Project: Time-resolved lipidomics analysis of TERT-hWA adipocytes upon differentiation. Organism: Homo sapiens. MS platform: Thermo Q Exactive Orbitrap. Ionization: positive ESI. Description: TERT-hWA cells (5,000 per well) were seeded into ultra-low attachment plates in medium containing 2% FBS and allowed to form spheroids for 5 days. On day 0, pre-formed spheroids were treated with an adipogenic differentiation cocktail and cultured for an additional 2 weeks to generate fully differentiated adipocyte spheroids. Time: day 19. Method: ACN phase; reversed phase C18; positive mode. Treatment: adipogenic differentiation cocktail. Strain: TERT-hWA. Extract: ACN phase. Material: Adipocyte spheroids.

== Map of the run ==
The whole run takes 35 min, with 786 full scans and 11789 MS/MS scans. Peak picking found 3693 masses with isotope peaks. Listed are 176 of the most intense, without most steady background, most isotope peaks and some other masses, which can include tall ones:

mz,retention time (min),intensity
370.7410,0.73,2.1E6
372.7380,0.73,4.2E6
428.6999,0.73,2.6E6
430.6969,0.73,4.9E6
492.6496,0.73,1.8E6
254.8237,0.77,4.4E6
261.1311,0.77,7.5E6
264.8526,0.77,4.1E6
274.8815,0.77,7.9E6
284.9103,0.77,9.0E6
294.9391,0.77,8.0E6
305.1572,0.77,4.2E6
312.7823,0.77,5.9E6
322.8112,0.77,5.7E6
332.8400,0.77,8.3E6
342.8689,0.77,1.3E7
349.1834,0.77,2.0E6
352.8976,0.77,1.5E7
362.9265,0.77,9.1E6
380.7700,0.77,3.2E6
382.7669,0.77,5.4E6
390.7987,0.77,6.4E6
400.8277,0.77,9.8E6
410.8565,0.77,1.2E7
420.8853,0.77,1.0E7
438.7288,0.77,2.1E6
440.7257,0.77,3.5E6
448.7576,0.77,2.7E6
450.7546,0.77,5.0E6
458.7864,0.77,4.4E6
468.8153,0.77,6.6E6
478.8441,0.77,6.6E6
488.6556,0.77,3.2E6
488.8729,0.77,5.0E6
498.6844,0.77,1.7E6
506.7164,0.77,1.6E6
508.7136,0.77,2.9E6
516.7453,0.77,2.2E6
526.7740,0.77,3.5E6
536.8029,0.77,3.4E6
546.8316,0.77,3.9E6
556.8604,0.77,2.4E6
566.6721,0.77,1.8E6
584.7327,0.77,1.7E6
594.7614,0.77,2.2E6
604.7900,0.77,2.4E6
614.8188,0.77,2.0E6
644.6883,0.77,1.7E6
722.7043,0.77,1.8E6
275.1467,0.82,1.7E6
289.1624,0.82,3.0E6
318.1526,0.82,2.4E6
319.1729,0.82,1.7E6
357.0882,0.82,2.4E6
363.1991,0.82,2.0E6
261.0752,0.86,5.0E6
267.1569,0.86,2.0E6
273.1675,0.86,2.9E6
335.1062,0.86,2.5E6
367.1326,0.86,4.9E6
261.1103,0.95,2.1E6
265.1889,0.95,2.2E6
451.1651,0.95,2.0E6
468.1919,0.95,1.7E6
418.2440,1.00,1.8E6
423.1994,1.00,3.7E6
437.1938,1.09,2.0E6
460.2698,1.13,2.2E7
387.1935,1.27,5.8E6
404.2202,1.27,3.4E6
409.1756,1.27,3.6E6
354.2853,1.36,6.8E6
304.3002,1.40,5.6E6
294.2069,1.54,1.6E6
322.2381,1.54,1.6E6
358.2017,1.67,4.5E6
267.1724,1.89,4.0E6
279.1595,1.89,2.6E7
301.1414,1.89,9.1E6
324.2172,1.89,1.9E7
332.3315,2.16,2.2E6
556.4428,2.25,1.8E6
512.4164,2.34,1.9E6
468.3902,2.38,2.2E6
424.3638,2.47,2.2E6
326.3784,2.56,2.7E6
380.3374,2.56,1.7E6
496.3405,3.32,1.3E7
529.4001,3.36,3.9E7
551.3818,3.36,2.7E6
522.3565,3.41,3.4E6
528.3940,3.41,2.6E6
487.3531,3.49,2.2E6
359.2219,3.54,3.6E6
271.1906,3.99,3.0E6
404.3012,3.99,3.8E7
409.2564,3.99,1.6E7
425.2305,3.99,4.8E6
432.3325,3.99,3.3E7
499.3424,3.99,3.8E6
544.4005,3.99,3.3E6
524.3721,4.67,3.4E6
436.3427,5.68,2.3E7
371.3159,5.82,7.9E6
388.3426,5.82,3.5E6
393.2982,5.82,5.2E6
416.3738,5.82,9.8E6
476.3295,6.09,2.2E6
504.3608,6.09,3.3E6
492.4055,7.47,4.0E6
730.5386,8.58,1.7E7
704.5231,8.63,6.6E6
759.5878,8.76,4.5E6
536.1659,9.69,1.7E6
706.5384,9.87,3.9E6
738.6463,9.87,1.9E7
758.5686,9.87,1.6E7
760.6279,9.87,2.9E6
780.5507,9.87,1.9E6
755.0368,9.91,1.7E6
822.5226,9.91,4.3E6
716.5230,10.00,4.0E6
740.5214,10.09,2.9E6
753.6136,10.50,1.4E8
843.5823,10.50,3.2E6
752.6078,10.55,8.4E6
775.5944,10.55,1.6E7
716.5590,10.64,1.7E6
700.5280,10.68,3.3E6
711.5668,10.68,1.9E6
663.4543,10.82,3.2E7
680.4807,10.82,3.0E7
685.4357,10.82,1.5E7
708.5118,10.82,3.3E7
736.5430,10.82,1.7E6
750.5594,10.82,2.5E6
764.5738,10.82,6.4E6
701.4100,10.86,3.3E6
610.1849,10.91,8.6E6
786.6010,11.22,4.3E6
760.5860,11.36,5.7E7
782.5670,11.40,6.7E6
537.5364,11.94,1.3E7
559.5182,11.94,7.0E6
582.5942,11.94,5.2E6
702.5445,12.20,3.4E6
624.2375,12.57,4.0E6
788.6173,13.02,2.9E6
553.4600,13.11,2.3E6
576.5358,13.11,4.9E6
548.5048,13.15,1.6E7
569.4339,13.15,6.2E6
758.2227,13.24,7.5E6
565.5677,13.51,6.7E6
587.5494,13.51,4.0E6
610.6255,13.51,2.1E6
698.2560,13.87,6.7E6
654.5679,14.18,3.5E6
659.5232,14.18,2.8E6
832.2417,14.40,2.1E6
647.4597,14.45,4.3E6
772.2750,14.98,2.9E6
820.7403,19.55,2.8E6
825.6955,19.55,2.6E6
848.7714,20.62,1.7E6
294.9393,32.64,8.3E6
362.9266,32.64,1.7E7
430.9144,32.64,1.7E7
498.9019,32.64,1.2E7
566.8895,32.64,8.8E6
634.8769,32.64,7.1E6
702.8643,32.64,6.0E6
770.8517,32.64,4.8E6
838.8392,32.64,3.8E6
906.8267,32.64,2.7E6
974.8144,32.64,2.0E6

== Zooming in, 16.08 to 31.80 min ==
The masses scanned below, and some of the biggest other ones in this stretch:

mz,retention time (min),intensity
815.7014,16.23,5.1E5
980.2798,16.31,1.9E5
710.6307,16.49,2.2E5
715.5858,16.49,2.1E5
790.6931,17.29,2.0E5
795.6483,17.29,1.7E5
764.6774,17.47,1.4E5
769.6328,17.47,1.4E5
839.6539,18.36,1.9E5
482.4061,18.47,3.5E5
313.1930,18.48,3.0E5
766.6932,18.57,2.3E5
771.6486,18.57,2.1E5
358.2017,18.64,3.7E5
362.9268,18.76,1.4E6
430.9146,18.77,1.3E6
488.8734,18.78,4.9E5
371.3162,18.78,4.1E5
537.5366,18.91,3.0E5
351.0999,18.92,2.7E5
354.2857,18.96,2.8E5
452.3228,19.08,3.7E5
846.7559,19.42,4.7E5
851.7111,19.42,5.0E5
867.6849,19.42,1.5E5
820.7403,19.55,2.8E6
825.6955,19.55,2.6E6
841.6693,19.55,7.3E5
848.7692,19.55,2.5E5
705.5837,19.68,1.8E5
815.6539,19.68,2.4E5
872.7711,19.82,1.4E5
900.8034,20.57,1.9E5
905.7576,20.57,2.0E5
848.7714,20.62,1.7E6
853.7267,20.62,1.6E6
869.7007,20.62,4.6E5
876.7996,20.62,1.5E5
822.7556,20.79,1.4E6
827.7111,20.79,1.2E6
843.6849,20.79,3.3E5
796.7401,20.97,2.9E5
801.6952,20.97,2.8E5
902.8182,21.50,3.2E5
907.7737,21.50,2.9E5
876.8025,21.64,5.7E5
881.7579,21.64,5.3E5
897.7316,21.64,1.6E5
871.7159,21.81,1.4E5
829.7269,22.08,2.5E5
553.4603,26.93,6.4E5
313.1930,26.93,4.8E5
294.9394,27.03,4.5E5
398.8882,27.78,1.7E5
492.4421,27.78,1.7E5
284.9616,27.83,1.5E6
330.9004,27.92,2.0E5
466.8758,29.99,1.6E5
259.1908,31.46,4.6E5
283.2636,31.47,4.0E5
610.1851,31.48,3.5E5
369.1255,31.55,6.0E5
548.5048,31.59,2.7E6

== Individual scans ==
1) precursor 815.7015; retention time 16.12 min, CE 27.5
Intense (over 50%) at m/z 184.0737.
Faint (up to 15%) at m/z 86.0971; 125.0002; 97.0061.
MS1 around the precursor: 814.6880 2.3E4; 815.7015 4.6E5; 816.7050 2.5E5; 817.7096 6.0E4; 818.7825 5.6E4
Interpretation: [M+H]+ of SM 42:1;O2, C47H95N2O6P.
Peak assignments: m/z 184.0737 C5H15NO4P+ | m/z 86.0971 C5H12N+

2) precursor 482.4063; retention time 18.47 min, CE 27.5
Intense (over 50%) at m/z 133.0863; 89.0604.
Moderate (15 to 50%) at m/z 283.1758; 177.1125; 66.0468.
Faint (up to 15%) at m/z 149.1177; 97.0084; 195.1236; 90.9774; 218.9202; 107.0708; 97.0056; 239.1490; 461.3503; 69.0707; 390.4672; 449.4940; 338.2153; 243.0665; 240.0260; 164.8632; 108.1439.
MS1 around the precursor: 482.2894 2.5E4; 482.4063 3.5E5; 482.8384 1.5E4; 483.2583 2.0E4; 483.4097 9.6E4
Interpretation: C25H56NO7+; most likely C25H52O7 as [M+NH4]+. No structure assigned.
Chance of each structure for C25H52O7 [M+NH4]+: CCCCCCCCCCCCCOCCOCCOCCOCCOCCOCCO: 0.27 | CCCCCCCCCCCC(C)OCCOCCOCCOCCOCCOCCO (in silico): 0.08 | not listed: 0.65
Peak assignments: m/z 283.1758 C12H27O7+ (loss of C13H29N) | m/z 239.1490 C10H23O6+ | m/z 195.1236 C8H19O5+ | m/z 149.1177 C7H17O3+ | m/z 107.0708 C4H11O3+

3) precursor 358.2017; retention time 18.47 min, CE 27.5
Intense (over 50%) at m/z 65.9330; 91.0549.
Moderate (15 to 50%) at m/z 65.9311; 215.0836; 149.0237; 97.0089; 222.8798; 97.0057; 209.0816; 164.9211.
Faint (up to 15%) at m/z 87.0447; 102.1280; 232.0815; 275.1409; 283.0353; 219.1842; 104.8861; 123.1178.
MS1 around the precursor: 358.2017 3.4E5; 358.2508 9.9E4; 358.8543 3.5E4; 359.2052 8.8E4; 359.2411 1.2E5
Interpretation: Tentative composition C21H28NO4+. This scan alone may not settle the call. Much of the strong signal is not assigned to this ion.

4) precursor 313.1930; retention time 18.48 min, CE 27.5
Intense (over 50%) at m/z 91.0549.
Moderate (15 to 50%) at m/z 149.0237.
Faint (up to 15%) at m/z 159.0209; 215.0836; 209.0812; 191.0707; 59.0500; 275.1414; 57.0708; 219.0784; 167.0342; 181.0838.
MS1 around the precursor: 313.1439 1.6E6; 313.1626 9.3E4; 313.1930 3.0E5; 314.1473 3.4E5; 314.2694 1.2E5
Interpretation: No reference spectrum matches. Formula candidates: C17H30O3P+ 0.30. Small ions: 91.0549 C7H7+. Often a marker: 91.0549 (benzyl or tropylium); isomers are possible. The spectrum may be mixed.

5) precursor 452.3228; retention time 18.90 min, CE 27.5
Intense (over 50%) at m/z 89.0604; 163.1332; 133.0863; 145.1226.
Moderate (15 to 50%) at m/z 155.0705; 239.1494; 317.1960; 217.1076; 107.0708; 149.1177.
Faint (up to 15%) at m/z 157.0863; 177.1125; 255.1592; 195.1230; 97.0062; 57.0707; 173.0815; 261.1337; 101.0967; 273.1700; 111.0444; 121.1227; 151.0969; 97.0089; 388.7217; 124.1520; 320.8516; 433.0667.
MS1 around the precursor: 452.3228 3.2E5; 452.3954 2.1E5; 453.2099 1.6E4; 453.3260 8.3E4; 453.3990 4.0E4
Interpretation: Likely Bis[2-(2-butoxyethoxy)ethyl] hexandioate, CCCCOCCOCCOC(=O)CCCCC(=O)OCCOCCOCCCC (C22H42O8, [M+NH4]+).
Chance of each structure for C22H42O8 [M+NH4]+: Bis[2-(2-butoxyethoxy)ethyl] hexandioate, CCCCOCCOCCOC(=O)CCCCC(=O)OCCOCCOCCCC: 0.72 | not listed: 0.28
Peak assignments: m/z 239.1494 C10H23O6+ | m/z 217.1076 C10H17O5+ | m/z 195.1230 C8H19O5+ | m/z 177.1125 C8H17O4+ | m/z 173.0815 C8H13O4+ | m/z 163.1332 C8H19O3+ | m/z 157.0863 C8H13O3+ | m/z 155.0705 C8H11O3+ | m/z 151.0969 C6H15O4+ | m/z 149.1177 C7H17O3+ | m/z 145.1226 C8H17O2+ | m/z 133.0863 C6H13O3+ | m/z 111.0444 C6H7O2+ | m/z 107.0708 C4H11O3+ | m/z 101.0967 C6H13O+ | m/z 89.0604 C4H9O2+ | m/z 57.0707 C4H9+

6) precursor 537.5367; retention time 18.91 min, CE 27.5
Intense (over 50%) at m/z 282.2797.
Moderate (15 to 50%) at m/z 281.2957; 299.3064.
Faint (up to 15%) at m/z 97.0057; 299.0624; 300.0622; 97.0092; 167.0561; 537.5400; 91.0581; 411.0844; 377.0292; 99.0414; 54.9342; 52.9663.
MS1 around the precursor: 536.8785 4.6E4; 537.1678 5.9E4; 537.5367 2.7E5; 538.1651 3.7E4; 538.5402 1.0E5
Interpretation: [M+H]+ of C34H68N2O2; probably N-[2-(hexadecanoylamino)ethyl]hexadecanamide, CCCCCCCCCCCCCCCC(=O)NCCNC(=O)CCCCCCCCCCCCCCC or a near isomer. Likely class: Fatty Acyls.
Peak assignments: m/z 537.5400 C34H69N2O2+ precursor | m/z 299.3064 C18H39N2O+ | m/z 282.2797 C18H36NO+ | m/z 281.2957 C18H37N2+

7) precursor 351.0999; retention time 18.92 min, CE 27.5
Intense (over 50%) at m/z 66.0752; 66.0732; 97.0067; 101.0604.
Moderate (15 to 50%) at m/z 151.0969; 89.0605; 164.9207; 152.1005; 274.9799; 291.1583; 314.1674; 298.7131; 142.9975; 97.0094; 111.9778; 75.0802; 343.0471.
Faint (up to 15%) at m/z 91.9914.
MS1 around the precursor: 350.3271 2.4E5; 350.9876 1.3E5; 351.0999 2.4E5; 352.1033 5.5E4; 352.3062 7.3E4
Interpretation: Composition C19H20KO4+; not identified further. Another ion of the same compound would help confirm this. The spectrum may be mixed.

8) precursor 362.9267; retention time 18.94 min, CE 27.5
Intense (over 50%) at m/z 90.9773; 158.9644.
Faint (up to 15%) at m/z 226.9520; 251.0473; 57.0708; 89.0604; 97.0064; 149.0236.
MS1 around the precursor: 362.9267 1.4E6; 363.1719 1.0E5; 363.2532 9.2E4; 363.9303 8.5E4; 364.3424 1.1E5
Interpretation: Likely salt cluster ion.

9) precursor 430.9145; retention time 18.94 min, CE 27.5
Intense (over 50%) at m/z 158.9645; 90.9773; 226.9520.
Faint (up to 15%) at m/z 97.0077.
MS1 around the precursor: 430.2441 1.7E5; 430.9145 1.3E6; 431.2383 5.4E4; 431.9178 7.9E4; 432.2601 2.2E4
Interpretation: Likely salt cluster ion.

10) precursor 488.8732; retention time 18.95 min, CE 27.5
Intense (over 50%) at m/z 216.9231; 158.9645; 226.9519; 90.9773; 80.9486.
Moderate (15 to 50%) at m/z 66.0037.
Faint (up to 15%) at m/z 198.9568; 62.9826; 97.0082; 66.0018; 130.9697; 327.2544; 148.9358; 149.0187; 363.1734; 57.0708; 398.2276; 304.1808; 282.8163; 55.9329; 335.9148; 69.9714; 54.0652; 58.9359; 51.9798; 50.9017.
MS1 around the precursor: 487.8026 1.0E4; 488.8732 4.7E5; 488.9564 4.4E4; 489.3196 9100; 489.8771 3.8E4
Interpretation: Likely inorganic or metal-containing ion.

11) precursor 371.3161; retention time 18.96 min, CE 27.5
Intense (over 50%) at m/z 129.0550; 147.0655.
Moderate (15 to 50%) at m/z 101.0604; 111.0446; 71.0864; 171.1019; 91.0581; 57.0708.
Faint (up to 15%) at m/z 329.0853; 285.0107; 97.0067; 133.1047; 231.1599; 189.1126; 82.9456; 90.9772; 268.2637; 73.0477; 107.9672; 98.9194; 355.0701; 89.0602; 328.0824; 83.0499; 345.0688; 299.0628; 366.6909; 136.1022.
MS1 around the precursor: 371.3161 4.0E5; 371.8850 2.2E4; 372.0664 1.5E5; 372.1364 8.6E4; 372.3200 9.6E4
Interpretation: Likely Di(2-ethylhexyl) adipate, CCCCC(CC)COC(=O)CCCCC(=O)OCC(CC)CCCC (C22H42O4, [M+H]+). Likely class: Fatty Acyls.
Chance of each structure for C22H42O4 [M+H]+: Di(2-ethylhexyl) adipate, CCCCC(CC)COC(=O)CCCCC(=O)OCC(CC)CCCC: 0.86 | not listed: 0.14
Peak assignments: m/z 231.1599 C12H23O4+ (loss of C10H20) | m/z 189.1126 C9H17O4+ (loss of C13H26) | m/z 171.1019 C9H15O3+ | m/z 147.0655 C6H11O4+ | m/z 129.0550 C6H9O3+ | m/z 111.0446 C6H7O2+ | m/z 101.0604 C5H9O2+ | m/z 71.0864 C5H11+ | m/z 57.0708 C4H9+

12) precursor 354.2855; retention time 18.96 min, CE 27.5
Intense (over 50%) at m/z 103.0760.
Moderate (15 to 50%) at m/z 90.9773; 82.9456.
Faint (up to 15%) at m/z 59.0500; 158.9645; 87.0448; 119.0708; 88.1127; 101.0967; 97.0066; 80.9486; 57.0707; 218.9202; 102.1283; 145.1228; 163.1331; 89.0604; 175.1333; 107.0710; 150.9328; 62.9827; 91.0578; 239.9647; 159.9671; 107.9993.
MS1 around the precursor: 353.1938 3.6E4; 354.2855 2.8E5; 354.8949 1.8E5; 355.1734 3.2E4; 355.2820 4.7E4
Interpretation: [M+NH4]+ of C17H36O6; best candidate, uncertain: CCCCOCCOCCOCOCCOCCOCCCC.
Chance of each structure for C17H36O6 [M+NH4]+: CCCCOCCOCCOCOCCOCCOCCCC: 0.61 | not listed: 0.39
Peak assignments: m/z 119.0708 C5H11O3+ | m/z 103.0760 C5H11O2+ | m/z 101.0967 C6H13O+ | m/z 87.0448 C4H7O2+ | m/z 59.0500 C3H7O+

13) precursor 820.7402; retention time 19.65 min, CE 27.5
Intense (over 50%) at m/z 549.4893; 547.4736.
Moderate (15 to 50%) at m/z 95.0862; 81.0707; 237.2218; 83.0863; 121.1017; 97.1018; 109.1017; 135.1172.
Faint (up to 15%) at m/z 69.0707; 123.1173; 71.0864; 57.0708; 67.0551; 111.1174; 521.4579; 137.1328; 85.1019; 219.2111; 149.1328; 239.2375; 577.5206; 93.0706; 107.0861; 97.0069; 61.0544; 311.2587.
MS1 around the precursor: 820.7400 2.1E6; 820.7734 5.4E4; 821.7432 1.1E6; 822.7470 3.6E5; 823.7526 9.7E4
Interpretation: Level 3: TG 48:2 | C51H94O6 | [M+NH4]+. Only the total of carbons and double bonds is known.
Peak assignments: m/z 577.5206 C37H69O4+ | m/z 549.4893 C35H65O4+ | m/z 547.4736 C35H63O4+ | m/z 521.4579 C33H61O4+ | m/z 239.2375 C16H31O+ | m/z 237.2218 C16H29O+ | m/z 219.2111 C16H27+ | m/z 149.1328 C11H17+ | m/z 137.1328 C10H17+ | m/z 135.1172 C10H15+ | m/z 123.1173 C9H15+ | m/z 121.1017 C9H13+ | m/z 111.1174 C8H15+ | m/z 109.1017 C8H13+ | m/z 107.0861 C8H11+ | m/z 97.1018 C7H13+ | m/z 95.0862 C7H11+ | m/z 93.0706 C7H9+ | m/z 85.1019 C6H13+ | m/z 83.0863 C6H11+ | m/z 81.0707 C6H9+ | m/z 71.0864 C5H11+ | m/z 69.0707 C5H9+ | m/z 67.0551 C5H7+ | m/z 57.0708 C4H9+

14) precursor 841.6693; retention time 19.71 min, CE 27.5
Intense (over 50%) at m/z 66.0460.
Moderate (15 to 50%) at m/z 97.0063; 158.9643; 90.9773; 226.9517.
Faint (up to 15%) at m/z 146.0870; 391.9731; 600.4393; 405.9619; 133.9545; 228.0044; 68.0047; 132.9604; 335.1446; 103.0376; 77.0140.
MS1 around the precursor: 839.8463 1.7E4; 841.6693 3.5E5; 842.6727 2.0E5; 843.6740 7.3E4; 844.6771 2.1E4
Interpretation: Comes out with scan 13, and together they fit one molecule, C51H94O6, as [M+NH4]+ there and [M+K]+ here. That would make the ion C51H94KO6+.
Peak assignments: m/z 97.0063 C3H6KO+

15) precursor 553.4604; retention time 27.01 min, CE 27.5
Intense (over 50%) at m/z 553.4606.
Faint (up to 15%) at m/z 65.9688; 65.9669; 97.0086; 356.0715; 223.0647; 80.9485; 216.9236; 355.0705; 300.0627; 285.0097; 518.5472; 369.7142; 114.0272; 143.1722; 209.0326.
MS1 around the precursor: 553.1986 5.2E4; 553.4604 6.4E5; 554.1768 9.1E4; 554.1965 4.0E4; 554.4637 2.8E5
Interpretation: Likely siloxane background ion. This scan alone may not settle the call.

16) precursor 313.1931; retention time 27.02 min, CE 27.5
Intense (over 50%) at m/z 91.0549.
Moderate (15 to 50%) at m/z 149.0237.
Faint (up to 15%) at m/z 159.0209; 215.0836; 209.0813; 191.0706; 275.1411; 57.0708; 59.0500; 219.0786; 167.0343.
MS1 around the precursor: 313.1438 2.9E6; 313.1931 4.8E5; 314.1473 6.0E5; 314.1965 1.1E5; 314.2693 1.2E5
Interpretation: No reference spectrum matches. Formula candidates: C17H30O3P+ 0.34. Small ions: 91.0549 C7H7+. Often a marker: 91.0549 (benzyl or tropylium); isomers are possible. The spectrum may be mixed.

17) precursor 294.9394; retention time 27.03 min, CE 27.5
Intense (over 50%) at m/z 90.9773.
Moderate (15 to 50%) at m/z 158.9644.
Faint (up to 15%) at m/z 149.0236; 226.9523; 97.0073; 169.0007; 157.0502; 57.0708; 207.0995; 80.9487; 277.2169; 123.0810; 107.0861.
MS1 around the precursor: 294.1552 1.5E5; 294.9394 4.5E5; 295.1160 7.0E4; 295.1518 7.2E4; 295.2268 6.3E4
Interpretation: Likely salt cluster ion.

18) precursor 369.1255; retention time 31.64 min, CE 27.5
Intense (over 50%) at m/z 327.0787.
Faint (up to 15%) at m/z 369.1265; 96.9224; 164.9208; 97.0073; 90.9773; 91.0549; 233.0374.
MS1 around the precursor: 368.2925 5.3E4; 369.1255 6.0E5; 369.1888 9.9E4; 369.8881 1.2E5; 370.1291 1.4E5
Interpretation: [M+H]+ of C21H21O4P; best candidate, uncertain: 2-Isopropylphenyl diphenyl phosphate, CC(C)c1ccccc1OP(=O)(Oc1ccccc1)Oc1ccccc1. Likely class: Organic phosphoric acids and derivatives.
Chance of each structure for C21H21O4P [M+H]+: 2-Isopropylphenyl diphenyl phosphate, CC(C)c1ccccc1OP(=O)(Oc1ccccc1)Oc1ccccc1: 0.57 | diphenyl (4-propan-2-ylphenyl) phosphate, CC(C)c1ccc(OP(=O)(Oc2ccccc2)Oc2ccccc2)cc1: 0.16 | not listed: 0.27
Peak assignments: m/z 369.1265 C21H22O4P+ precursor | m/z 327.0787 C18H16O4P+ (loss of C3H6)

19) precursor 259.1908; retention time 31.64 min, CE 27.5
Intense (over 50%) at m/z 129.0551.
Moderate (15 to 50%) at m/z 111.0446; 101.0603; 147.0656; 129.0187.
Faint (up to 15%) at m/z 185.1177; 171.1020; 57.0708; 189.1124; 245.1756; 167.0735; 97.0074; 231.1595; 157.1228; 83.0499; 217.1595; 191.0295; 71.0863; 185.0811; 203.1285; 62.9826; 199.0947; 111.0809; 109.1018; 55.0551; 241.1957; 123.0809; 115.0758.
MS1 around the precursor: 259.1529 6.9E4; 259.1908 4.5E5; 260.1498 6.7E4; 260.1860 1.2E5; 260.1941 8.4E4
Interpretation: C14H27O4+; most likely C14H26O4 as [M+H]+. No structure assigned.
Peak assignments: m/z 245.1756 C13H25O4+ (loss of CH2) | m/z 231.1595 C12H23O4+ (loss of C2H4) | m/z 189.1124 C9H17O4+ (loss of C5H10) | m/z 185.1177 C10H17O3+ (loss of C4H10O) | m/z 171.1020 C9H15O3+ (loss of C5H12O) | m/z 147.0656 C6H11O4+ (loss of C8H16) | m/z 129.0551 C6H9O3+ (loss of C8H18O) | m/z 111.0446 C6H7O2+ | m/z 101.0603 C5H9O2+ (loss of C9H18O2) | m/z 57.0708 C4H9+

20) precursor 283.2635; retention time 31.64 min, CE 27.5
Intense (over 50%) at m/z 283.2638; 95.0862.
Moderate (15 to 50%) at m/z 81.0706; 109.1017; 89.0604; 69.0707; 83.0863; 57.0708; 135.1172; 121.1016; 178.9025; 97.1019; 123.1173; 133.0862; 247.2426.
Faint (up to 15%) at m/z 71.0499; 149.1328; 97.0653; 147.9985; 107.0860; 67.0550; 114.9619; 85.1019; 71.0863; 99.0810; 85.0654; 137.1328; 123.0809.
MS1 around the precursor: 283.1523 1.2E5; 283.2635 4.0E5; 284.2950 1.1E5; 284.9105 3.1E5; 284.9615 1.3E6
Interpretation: C18H35O2+; most likely C18H34O2 as [M+H]+. No structure assigned. The spectrum may be mixed.
Peak assignments: m/z 283.2638 C18H35O2+ precursor | m/z 247.2426 C18H31+ (loss of 2 H2O) | m/z 149.1328 C11H17+ | m/z 137.1328 C10H17+ (loss of C8H18O2) | m/z 135.1172 C10H15+ | m/z 123.1173 C9H15+ (loss of C9H20O2) | m/z 123.0809 C8H11O+ | m/z 121.1016 C9H13+ | m/z 109.1017 C8H13+ (loss of C10H22O2) | m/z 107.0860 C8H11+ | m/z 99.0810 C6H11O+ (loss of C12H24O) | m/z 97.1019 C7H13+ (loss of C11H22O2) | m/z 97.0653 C6H9O+ (loss of C12H26O) | m/z 95.0862 C7H11+ (loss of C11H24O2) | m/z 85.1019 C6H13+ (loss of C12H22O2) | m/z 85.0654 C5H9O+ (loss of C13H26O) | m/z 83.0863 C6H11+ | m/z 81.0706 C6H9+ | m/z 71.0863 C5H11+ | m/z 71.0499 C4H7O+ | m/z 69.0707 C5H9+ | m/z 67.0550 C5H7+ | m/z 57.0708 C4H9+

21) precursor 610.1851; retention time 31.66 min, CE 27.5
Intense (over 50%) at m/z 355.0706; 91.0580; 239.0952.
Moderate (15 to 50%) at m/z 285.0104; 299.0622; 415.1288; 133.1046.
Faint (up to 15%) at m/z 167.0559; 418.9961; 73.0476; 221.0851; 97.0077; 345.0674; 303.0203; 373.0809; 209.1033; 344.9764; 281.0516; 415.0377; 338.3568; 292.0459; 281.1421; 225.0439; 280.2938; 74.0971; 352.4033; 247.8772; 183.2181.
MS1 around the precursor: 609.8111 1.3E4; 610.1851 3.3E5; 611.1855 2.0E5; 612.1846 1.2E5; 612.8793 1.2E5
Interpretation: Likely siloxane background ion.

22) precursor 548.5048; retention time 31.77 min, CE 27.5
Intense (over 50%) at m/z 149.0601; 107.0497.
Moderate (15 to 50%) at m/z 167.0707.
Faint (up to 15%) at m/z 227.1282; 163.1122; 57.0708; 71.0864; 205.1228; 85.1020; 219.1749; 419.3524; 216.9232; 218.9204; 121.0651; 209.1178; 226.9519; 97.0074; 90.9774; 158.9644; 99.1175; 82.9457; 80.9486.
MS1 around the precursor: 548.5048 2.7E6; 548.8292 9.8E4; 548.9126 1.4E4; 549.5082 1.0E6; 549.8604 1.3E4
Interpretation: [M+NH4]+ of C35H62O3; probably Irganox 1076, CCCCCCCCCCCCCCCCCCOC(=O)CCc1cc(C(C)(C)C)c(O)c(C(C)(C)C)c1 or a near isomer.
Peak assignments: m/z 205.1228 C13H17O2+ | m/z 167.0707 C9H11O3+ | m/z 163.1122 C11H15O+ | m/z 149.0601 C9H9O2+ | m/z 107.0497 C7H7O+ | m/z 85.1020 C6H13+ | m/z 71.0864 C5H11+ | m/z 57.0708 C4H9+

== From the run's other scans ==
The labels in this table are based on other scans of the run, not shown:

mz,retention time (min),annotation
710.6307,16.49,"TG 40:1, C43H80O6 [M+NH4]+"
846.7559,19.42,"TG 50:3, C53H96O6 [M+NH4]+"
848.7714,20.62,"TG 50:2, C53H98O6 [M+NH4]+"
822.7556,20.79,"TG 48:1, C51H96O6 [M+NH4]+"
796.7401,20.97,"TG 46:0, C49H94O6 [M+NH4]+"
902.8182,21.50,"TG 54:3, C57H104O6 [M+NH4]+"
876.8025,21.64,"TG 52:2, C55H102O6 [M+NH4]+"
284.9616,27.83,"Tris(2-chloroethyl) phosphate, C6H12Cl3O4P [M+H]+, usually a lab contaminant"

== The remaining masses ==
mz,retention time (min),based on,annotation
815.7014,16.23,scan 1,"SM 42:1;O2, C47H95N2O6P [M+H]+"
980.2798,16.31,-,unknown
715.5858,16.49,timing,probably [M+Na]+ of the molecule that gives 710.6307 (TG 40:1)
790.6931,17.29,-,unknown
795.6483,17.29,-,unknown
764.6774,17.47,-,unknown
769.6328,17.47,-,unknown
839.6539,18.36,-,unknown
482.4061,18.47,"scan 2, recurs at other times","probably C25H52O7 [M+NH4]+ (perhaps background, or a peak's tail)"
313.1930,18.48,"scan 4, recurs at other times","unknown (perhaps background, or a peak's tail)"
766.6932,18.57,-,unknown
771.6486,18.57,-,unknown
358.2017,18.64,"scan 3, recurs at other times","tentatively C21H28NO4+ (the spectrum may be mixed) (perhaps background, or a peak's tail)"
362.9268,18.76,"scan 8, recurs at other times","probably a salt cluster ion (perhaps background, or a peak's tail)"
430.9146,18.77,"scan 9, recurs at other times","probably a salt cluster ion (perhaps background, or a peak's tail)"
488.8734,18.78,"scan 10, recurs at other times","probably an inorganic or metal-containing ion (perhaps background, or a peak's tail)"
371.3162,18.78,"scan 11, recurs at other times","likely Di(2-ethylhexyl) adipate, C22H42O4 [M+H]+, usually a lab contaminant (perhaps background, or a peak's tail)"
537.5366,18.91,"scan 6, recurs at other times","likely N-[2-(hexadecanoylamino)ethyl]hexadecanamide or an isomer, C34H68N2O2 [M+H]+, usually a lab contaminant (perhaps background, or a peak's tail)"
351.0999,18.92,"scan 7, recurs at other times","probably C19H20KO4+ (the spectrum may be mixed) (perhaps background, or a peak's tail)"
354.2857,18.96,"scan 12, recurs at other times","tentatively CCCCOCCOCCOCOCCOCCOCCCC, C17H36O6 [M+NH4]+, usually a lab contaminant (perhaps background, or a peak's tail)"
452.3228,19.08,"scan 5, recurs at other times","likely Bis[2-(2-butoxyethoxy)ethyl] hexandioate, C22H42O8 [M+NH4]+, usually a lab contaminant (perhaps background, or a peak's tail)"
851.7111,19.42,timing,probably [M+Na]+ of the molecule that gives 846.7559 (TG 50:3)
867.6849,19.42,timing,probably [M+K]+ of the molecule that gives 846.7559 (TG 50:3)
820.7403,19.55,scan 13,"TG 48:2, C51H94O6 [M+NH4]+"
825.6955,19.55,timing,probably [M+Na]+ of the molecule that gives 820.7403 (TG 48:2)
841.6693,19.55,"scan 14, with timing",probably [M+K]+ of the molecule that gives 820.7403 (TG 48:2)
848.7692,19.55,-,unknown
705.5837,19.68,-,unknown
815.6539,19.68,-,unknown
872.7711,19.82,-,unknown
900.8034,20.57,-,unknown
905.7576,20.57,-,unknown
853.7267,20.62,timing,probably [M+Na]+ of the molecule that gives 848.7714 (TG 50:2)
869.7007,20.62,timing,probably [M+K]+ of the molecule that gives 848.7714 (TG 50:2)
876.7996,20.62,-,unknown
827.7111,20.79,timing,probably [M+Na]+ of the molecule that gives 822.7556 (TG 48:1)
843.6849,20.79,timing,probably [M+K]+ of the molecule that gives 822.7556 (TG 48:1)
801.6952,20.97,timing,probably [M+Na]+ of the molecule that gives 796.7401 (TG 46:0)
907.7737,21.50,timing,probably [M+Na]+ of the molecule that gives 902.8182 (TG 54:3)
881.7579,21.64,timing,probably [M+Na]+ of the molecule that gives 876.8025 (TG 52:2)
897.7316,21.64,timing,probably [M+K]+ of the molecule that gives 876.8025 (TG 52:2)
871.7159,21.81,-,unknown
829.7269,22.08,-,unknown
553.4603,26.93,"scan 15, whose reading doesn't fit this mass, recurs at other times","unknown (perhaps background, or a peak's tail)"
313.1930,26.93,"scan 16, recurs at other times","unknown (perhaps background, or a peak's tail)"
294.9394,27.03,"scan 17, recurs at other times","probably a salt cluster ion (perhaps background, or a peak's tail)"
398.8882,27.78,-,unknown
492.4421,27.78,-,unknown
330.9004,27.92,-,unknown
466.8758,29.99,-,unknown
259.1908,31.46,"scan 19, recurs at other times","probably C14H26O4 [M+H]+ (perhaps background, or a peak's tail)"
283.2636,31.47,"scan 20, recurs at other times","probably C18H34O2 [M+H]+ (the spectrum may be mixed) (perhaps background, or a peak's tail)"
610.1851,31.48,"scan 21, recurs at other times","probably a siloxane background ion (perhaps background, or a peak's tail)"
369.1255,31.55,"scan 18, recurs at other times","tentatively 2-Isopropylphenyl diphenyl phosphate, C21H21O4P [M+H]+, usually a lab contaminant (perhaps background, or a peak's tail)"
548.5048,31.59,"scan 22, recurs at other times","likely Irganox 1076 or an isomer, C35H62O3 [M+NH4]+, usually a lab contaminant (perhaps background, or a peak's tail)"

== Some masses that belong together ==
- At 16.49 min, 2 masses probably come from one molecule, TG 40:1 (C43H80O6): 710.6307 [M+NH4]+ and 715.5858 [M+Na]+.
- At 19.42 min, 3 masses probably come from one molecule, TG 50:3 (C53H96O6): 846.7559 [M+NH4]+, 851.7111 [M+Na]+ and 867.6849 [M+K]+.
- At 19.55 min, 3 masses probably come from one molecule, TG 48:2 (C51H94O6): 820.7403 [M+NH4]+, 825.6955 [M+Na]+ and 841.6693 [M+K]+.
- At 20.62 min, 3 masses probably come from one molecule, TG 50:2 (C53H98O6): 848.7714 [M+NH4]+, 853.7267 [M+Na]+ and 869.7007 [M+K]+.
- At 20.79 min, 3 masses probably come from one molecule, TG 48:1 (C51H96O6): 822.7556 [M+NH4]+, 827.7111 [M+Na]+ and 843.6849 [M+K]+.
- At 20.97 min, 2 masses probably come from one molecule, TG 46:0 (C49H94O6): 796.7401 [M+NH4]+ and 801.6952 [M+Na]+.
- At 21.50 min, 2 masses probably come from one molecule, TG 54:3 (C57H104O6): 902.8182 [M+NH4]+ and 907.7737 [M+Na]+.
- At 21.64 min, 3 masses probably come from one molecule, TG 52:2 (C55H102O6): 876.8025 [M+NH4]+, 881.7579 [M+Na]+ and 897.7316 [M+K]+.